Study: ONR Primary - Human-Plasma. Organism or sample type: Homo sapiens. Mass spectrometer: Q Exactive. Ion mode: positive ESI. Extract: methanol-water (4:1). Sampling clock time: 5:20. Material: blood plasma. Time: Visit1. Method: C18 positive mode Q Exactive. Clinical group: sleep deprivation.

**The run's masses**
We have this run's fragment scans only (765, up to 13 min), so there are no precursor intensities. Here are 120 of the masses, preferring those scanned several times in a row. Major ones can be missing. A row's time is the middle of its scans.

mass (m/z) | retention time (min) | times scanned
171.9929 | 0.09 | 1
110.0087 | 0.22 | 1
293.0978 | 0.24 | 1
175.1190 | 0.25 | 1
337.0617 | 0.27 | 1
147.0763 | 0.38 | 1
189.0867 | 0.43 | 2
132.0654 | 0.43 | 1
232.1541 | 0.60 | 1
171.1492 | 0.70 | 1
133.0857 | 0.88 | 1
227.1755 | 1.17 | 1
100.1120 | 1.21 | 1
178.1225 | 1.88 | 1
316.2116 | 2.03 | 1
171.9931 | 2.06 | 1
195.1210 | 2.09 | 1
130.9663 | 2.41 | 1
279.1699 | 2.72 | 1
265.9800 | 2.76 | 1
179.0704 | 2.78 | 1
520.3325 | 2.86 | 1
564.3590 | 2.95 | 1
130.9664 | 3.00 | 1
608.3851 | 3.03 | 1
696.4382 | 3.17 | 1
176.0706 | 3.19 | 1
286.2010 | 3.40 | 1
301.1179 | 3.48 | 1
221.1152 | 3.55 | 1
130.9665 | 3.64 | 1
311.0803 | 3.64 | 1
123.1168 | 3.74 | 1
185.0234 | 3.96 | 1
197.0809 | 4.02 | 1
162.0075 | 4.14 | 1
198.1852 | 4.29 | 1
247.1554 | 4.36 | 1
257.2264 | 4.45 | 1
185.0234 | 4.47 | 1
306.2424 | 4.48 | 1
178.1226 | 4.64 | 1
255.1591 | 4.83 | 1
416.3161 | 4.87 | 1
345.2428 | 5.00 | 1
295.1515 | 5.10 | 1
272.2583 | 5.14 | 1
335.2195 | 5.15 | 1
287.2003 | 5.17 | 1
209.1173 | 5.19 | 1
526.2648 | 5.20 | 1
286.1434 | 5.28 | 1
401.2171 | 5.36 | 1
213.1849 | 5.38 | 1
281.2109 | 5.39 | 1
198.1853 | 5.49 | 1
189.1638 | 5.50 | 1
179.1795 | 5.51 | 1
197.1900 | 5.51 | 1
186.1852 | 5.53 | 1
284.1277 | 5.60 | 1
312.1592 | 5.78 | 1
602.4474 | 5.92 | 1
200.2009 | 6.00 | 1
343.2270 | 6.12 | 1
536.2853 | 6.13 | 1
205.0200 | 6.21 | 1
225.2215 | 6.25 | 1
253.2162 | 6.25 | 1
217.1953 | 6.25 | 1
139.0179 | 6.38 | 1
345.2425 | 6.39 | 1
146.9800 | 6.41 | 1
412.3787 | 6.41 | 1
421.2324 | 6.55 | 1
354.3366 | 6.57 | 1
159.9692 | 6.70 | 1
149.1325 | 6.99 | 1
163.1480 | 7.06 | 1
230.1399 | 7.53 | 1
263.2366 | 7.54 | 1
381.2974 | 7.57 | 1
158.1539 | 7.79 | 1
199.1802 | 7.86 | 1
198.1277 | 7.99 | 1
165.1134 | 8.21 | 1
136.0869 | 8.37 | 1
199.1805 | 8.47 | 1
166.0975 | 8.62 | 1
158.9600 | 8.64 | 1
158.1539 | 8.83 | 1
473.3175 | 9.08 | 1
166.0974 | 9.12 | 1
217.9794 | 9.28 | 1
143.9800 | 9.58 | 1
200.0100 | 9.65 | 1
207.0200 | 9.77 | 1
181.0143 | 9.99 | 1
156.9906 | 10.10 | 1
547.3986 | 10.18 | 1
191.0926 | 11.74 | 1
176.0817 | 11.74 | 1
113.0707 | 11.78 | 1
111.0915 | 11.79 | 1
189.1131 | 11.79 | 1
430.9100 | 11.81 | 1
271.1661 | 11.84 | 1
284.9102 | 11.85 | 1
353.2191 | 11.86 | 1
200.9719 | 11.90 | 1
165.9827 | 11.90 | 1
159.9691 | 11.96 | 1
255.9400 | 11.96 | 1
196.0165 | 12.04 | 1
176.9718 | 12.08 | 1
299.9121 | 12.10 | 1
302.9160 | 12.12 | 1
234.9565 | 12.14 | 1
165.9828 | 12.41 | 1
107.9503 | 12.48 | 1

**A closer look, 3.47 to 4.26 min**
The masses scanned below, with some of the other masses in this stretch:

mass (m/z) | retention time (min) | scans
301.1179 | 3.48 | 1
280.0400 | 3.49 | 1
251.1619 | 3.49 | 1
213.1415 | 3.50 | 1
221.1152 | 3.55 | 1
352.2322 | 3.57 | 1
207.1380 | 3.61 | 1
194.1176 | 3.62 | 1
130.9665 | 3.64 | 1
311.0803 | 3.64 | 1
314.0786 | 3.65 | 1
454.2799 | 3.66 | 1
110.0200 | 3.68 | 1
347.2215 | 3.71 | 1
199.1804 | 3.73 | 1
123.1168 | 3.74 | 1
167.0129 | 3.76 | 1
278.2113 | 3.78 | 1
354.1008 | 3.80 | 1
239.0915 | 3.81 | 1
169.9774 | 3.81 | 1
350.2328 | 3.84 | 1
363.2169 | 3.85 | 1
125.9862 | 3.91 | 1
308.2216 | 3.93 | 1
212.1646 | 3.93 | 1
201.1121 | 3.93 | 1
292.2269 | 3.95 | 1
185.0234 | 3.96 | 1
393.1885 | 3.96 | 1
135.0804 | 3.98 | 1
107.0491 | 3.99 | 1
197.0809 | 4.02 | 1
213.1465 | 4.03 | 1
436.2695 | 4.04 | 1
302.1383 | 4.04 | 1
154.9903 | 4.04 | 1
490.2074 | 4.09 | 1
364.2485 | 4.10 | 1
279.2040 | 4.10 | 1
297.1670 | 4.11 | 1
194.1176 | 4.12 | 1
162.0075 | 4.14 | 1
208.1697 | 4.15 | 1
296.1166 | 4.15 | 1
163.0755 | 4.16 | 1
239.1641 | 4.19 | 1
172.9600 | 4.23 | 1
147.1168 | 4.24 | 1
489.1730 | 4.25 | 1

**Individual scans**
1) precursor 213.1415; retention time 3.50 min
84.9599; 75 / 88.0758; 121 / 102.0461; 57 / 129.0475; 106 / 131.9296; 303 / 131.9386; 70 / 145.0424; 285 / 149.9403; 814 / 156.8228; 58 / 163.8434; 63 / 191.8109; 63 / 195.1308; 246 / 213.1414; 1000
Precursor loses H2O to 195.1308.

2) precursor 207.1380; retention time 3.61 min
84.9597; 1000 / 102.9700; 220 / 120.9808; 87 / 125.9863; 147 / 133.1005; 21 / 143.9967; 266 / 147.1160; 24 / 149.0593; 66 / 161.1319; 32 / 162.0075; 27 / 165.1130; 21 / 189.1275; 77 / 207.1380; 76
Ion formula probably C13H19O2+. Another ion of the same compound would help confirm this. Some main peaks are unassigned, so the spectrum may be mixed.

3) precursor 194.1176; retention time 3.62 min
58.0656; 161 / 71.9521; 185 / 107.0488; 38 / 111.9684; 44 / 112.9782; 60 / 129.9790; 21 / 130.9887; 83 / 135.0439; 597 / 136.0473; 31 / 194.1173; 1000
Precursor loses C3H9N to 135.0439. Ion C11H16NO2+, likely [M]+ of C11H16NO2; structure open. Estimated probability 0.81.
Possible structures for C11H16NO2 [M]+ (probability):
- (4-carboxyphenyl)methyl-trimethylazanium, C[N+](C)(C)Cc1ccc(C(=O)O)cc1 (48%)
- (3-carboxyphenyl)methyl-trimethylazanium, C[N+](C)(C)Cc1cccc(C(=O)O)c1 (3%)
- something else (49%)

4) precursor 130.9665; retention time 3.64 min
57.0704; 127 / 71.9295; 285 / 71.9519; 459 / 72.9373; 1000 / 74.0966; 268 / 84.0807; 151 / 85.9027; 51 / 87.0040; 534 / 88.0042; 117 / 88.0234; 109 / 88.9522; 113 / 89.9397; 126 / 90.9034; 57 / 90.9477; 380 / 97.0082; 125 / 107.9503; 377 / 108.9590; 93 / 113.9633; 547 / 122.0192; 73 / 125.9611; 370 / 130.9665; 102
Likely inorganic or metal-containing ion. Estimated probability 0.80.

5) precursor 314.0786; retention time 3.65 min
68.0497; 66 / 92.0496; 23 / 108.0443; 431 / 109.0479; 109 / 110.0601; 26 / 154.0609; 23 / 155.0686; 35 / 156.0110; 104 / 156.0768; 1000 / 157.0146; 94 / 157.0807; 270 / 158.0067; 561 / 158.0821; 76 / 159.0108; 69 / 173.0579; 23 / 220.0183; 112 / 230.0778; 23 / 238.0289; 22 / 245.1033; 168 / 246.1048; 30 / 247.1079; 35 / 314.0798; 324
Small ions: 156.0768 C6H10N3O2+, 108.0443 C6H6NO+, 68.0497 C4H6N+.

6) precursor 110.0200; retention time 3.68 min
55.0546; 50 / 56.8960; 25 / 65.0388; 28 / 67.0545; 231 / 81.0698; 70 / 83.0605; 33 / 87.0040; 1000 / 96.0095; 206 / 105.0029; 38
Likely inorganic or metal-containing ion. A better scan would help confirm this. Estimated probability 0.90.

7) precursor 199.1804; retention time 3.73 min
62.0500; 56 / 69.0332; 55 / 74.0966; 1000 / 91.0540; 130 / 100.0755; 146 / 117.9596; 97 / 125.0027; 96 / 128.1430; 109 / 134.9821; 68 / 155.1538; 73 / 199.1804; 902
Peaks explained: 155.1538 C9H19N2+, 128.1430 C8H18N+, 100.0755 C5H10NO+, 91.0540 C7H7+, 74.0966 C4H12N+, 69.0332 C4H5O+. Ion C11H23N2O+, likely [M+H]+ of C11H22N2O; structure open. Estimated probability 0.88. Class: Organic carbonic acids and derivatives.
Possible structures for C11H22N2O [M+H]+ (probability):
- 3-cyclohexyl-1,1-diethylurea, CCN(CC)C(=O)NC1CCCCC1 (20%)
- something else (80%)

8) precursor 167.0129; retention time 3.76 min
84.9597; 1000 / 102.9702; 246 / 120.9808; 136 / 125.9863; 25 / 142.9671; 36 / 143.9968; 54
Likely inorganic or metal-containing ion. Estimated probability 0.80.

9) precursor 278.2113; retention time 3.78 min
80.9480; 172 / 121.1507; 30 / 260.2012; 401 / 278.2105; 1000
Precursor loses H2O to 260.2012. Ion C17H28NO2+, likely [M+H]+ of C17H27NO2; structure open. Estimated probability 0.77.
Possible structures for C17H27NO2 [M+H]+ (probability):
- CC1CC(O)C23CC4CN(C)CCC4C2C(=O)CC3C1 (11%)
- CC1CC2CC(=O)C3CCCN4CCCCC23C4(O)C1 (3%)
- something else (86%)

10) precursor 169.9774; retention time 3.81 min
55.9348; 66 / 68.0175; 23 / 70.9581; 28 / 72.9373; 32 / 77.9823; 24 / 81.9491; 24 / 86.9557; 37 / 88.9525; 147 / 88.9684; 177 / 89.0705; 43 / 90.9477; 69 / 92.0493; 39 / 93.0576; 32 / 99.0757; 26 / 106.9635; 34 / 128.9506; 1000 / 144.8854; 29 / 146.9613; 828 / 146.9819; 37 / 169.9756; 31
Likely inorganic or metal-containing ion. Estimated probability 0.80.

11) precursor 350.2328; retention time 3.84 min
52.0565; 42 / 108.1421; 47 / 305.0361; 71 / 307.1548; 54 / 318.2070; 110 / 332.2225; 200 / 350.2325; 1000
Precursor loses H2O to 332.2225, CH4O to 318.2070. Ion C20H32NO4+, likely [M+H]+ of C20H31NO4; structure open. Estimated probability 0.87.

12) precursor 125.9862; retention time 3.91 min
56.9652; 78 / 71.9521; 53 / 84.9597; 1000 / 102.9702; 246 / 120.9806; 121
Likely calcium adduct ion: CaC3H4NO2+. Estimated probability 0.65.

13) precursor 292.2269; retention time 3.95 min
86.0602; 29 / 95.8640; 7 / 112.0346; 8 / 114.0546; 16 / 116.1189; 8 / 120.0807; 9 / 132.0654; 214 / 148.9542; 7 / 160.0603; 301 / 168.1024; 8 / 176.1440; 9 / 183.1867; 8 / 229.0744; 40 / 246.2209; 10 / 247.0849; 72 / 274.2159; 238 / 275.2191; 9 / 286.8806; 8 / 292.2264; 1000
Precursor loses H2O to 274.2159. Ion formula probably C18H30NO2+.

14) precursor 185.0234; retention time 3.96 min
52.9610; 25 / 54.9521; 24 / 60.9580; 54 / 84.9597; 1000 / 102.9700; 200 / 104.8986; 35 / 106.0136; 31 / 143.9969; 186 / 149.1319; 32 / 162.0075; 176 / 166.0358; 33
Likely calcium adduct ion: CaC5H9N2O3+. Estimated probability 0.93.

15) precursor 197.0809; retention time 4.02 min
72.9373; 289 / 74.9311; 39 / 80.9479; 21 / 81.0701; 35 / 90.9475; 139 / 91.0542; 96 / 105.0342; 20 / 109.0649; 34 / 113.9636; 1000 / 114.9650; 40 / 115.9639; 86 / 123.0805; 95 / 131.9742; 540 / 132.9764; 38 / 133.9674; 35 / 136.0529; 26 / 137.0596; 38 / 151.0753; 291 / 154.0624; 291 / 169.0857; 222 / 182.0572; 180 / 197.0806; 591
Precursor loses CO to 169.0857, CH2O2 to 151.0753. Ion C10H13O4+, likely [M+H]+ of C10H12O4; structure open. Some main peaks are unassigned, so the spectrum may be mixed.

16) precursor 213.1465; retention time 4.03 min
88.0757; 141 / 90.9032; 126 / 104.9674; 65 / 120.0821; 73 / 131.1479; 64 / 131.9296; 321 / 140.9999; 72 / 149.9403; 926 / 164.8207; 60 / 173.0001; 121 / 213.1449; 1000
Likely inorganic or metal-containing ion. Estimated probability 0.80.

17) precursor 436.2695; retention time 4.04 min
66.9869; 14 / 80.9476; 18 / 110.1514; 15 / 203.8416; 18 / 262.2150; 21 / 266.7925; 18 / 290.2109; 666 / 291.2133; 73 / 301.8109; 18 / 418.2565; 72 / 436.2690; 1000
Precursor loses C6H10O4 to 290.2109. Ion C24H38NO6+, likely [M+H]+ of C24H37NO6; structure open. Estimated probability 0.76.

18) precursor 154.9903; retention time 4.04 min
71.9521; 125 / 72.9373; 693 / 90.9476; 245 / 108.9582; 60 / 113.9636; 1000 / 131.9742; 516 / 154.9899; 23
Likely inorganic or metal-containing ion. Estimated probability 0.80.

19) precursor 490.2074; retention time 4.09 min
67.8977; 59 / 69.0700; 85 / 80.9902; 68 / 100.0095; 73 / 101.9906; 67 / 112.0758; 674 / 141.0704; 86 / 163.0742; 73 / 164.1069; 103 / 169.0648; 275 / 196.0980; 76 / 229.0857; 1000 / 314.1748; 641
Precursor loses C6H8O6 to 314.1748. Ion C25H32NO9+, likely [M+H]+ of C25H31NO9; structure open. Estimated probability 0.86.
Possible structures for C25H31NO9 [M+H]+ (probability):
- COc1cc(C=CC=CC=CC(=O)N2CCCCC2)ccc1OC1OC(C(=O)O)C(O)C(O)C1O (in silico) (15%)
- something else (85%)

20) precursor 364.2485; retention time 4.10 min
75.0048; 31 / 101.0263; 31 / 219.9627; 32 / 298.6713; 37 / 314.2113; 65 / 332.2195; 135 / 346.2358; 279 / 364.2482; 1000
Ion C21H34NO4+, likely [M+H]+ of C21H33NO4; structure open.

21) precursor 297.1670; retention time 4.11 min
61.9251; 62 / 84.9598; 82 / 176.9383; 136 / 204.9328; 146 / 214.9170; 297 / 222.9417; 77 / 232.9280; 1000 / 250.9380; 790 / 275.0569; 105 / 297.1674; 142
Likely inorganic or metal-containing ion. Estimated probability 0.80.

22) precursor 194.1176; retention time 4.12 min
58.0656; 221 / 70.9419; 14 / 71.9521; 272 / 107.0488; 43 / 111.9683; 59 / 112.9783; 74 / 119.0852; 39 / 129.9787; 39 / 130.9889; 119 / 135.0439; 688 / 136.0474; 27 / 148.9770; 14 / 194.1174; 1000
Precursor loses C3H9N to 135.0439. Ion C11H16NO2+, likely [M]+ of C11H16NO2; structure open. Estimated probability 0.81.
Possible structures for C11H16NO2 [M]+ (probability):
- (4-carboxyphenyl)methyl-trimethylazanium, C[N+](C)(C)Cc1ccc(C(=O)O)cc1 (48%)
- (3-carboxyphenyl)methyl-trimethylazanium, C[N+](C)(C)Cc1cccc(C(=O)O)c1 (3%)
- something else (49%)

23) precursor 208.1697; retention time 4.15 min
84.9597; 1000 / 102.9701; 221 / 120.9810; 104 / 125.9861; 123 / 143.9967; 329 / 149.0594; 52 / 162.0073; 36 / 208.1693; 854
Ion formula probably C13H22NO+. A better scan would help confirm this. Some main peaks are unassigned, so the spectrum may be mixed.

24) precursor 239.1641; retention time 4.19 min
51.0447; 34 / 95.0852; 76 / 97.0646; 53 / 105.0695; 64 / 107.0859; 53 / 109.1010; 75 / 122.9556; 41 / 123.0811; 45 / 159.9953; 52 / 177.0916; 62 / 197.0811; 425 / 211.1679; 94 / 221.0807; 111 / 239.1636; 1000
Ion formula C14H23O3+; adduct and structure open. A better scan would help confirm this.

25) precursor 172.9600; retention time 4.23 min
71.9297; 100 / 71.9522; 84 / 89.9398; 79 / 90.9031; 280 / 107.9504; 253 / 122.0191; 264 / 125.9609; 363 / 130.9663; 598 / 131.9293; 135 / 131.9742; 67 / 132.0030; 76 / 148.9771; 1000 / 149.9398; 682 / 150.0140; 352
Likely inorganic or metal-containing ion. Estimated probability 0.80.

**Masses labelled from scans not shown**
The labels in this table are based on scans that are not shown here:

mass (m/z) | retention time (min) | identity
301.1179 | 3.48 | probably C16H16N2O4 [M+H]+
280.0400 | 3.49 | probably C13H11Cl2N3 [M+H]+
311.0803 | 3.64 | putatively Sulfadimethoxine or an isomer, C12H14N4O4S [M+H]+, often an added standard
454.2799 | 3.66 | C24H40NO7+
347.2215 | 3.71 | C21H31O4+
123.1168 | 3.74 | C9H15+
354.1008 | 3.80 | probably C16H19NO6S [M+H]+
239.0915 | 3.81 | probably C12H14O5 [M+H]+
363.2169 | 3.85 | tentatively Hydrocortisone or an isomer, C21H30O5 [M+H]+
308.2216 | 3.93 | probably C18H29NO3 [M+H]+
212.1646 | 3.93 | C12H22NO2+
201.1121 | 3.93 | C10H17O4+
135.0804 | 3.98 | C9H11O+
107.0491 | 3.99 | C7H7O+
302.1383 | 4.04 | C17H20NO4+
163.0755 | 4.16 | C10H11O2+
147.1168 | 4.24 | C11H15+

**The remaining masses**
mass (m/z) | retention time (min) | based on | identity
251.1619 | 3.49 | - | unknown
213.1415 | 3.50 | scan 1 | unknown
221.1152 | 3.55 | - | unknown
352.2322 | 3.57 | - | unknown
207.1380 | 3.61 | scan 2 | tentatively C13H19O2+ (the spectrum may be mixed)
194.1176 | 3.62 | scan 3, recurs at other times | probably C11H16NO2 [M]+ (perhaps background, or a peak's tail)
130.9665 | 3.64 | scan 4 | probably an inorganic or metal-containing ion
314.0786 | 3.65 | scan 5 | unknown
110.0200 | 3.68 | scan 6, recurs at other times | probably an inorganic or metal-containing ion (perhaps background, or a peak's tail)
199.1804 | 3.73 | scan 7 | probably C11H22N2O [M+H]+
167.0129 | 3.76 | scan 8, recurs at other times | probably an inorganic or metal-containing ion (perhaps background, or a peak's tail)
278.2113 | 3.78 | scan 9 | probably C17H27NO2 [M+H]+
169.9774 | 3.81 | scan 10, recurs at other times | probably an inorganic or metal-containing ion (perhaps background, or a peak's tail)
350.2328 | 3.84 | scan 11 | probably C20H31NO4 [M+H]+
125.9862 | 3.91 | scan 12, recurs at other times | probably a calcium adduct ion (perhaps background, or a peak's tail)
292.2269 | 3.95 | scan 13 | tentatively C18H30NO2+
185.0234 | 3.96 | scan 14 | probably a calcium adduct ion
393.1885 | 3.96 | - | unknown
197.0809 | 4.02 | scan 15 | probably C10H12O4 [M+H]+ (the spectrum may be mixed)
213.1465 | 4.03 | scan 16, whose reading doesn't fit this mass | unknown
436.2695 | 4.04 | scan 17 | probably C24H37NO6 [M+H]+
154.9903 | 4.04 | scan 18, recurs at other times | probably an inorganic or metal-containing ion (perhaps background, or a peak's tail)
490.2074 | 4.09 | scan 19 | probably C25H31NO9 [M+H]+
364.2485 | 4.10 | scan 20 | probably C21H33NO4 [M+H]+
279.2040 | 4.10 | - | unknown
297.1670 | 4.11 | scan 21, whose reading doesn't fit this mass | unknown
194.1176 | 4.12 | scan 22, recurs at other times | probably C11H16NO2 [M]+ (perhaps background, or a peak's tail)
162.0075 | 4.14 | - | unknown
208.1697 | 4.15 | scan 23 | tentatively C13H22NO+ (the spectrum may be mixed)
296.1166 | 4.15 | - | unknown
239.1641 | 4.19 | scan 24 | probably C14H23O3+
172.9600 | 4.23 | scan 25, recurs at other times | probably an inorganic or metal-containing ion (perhaps background, or a peak's tail)
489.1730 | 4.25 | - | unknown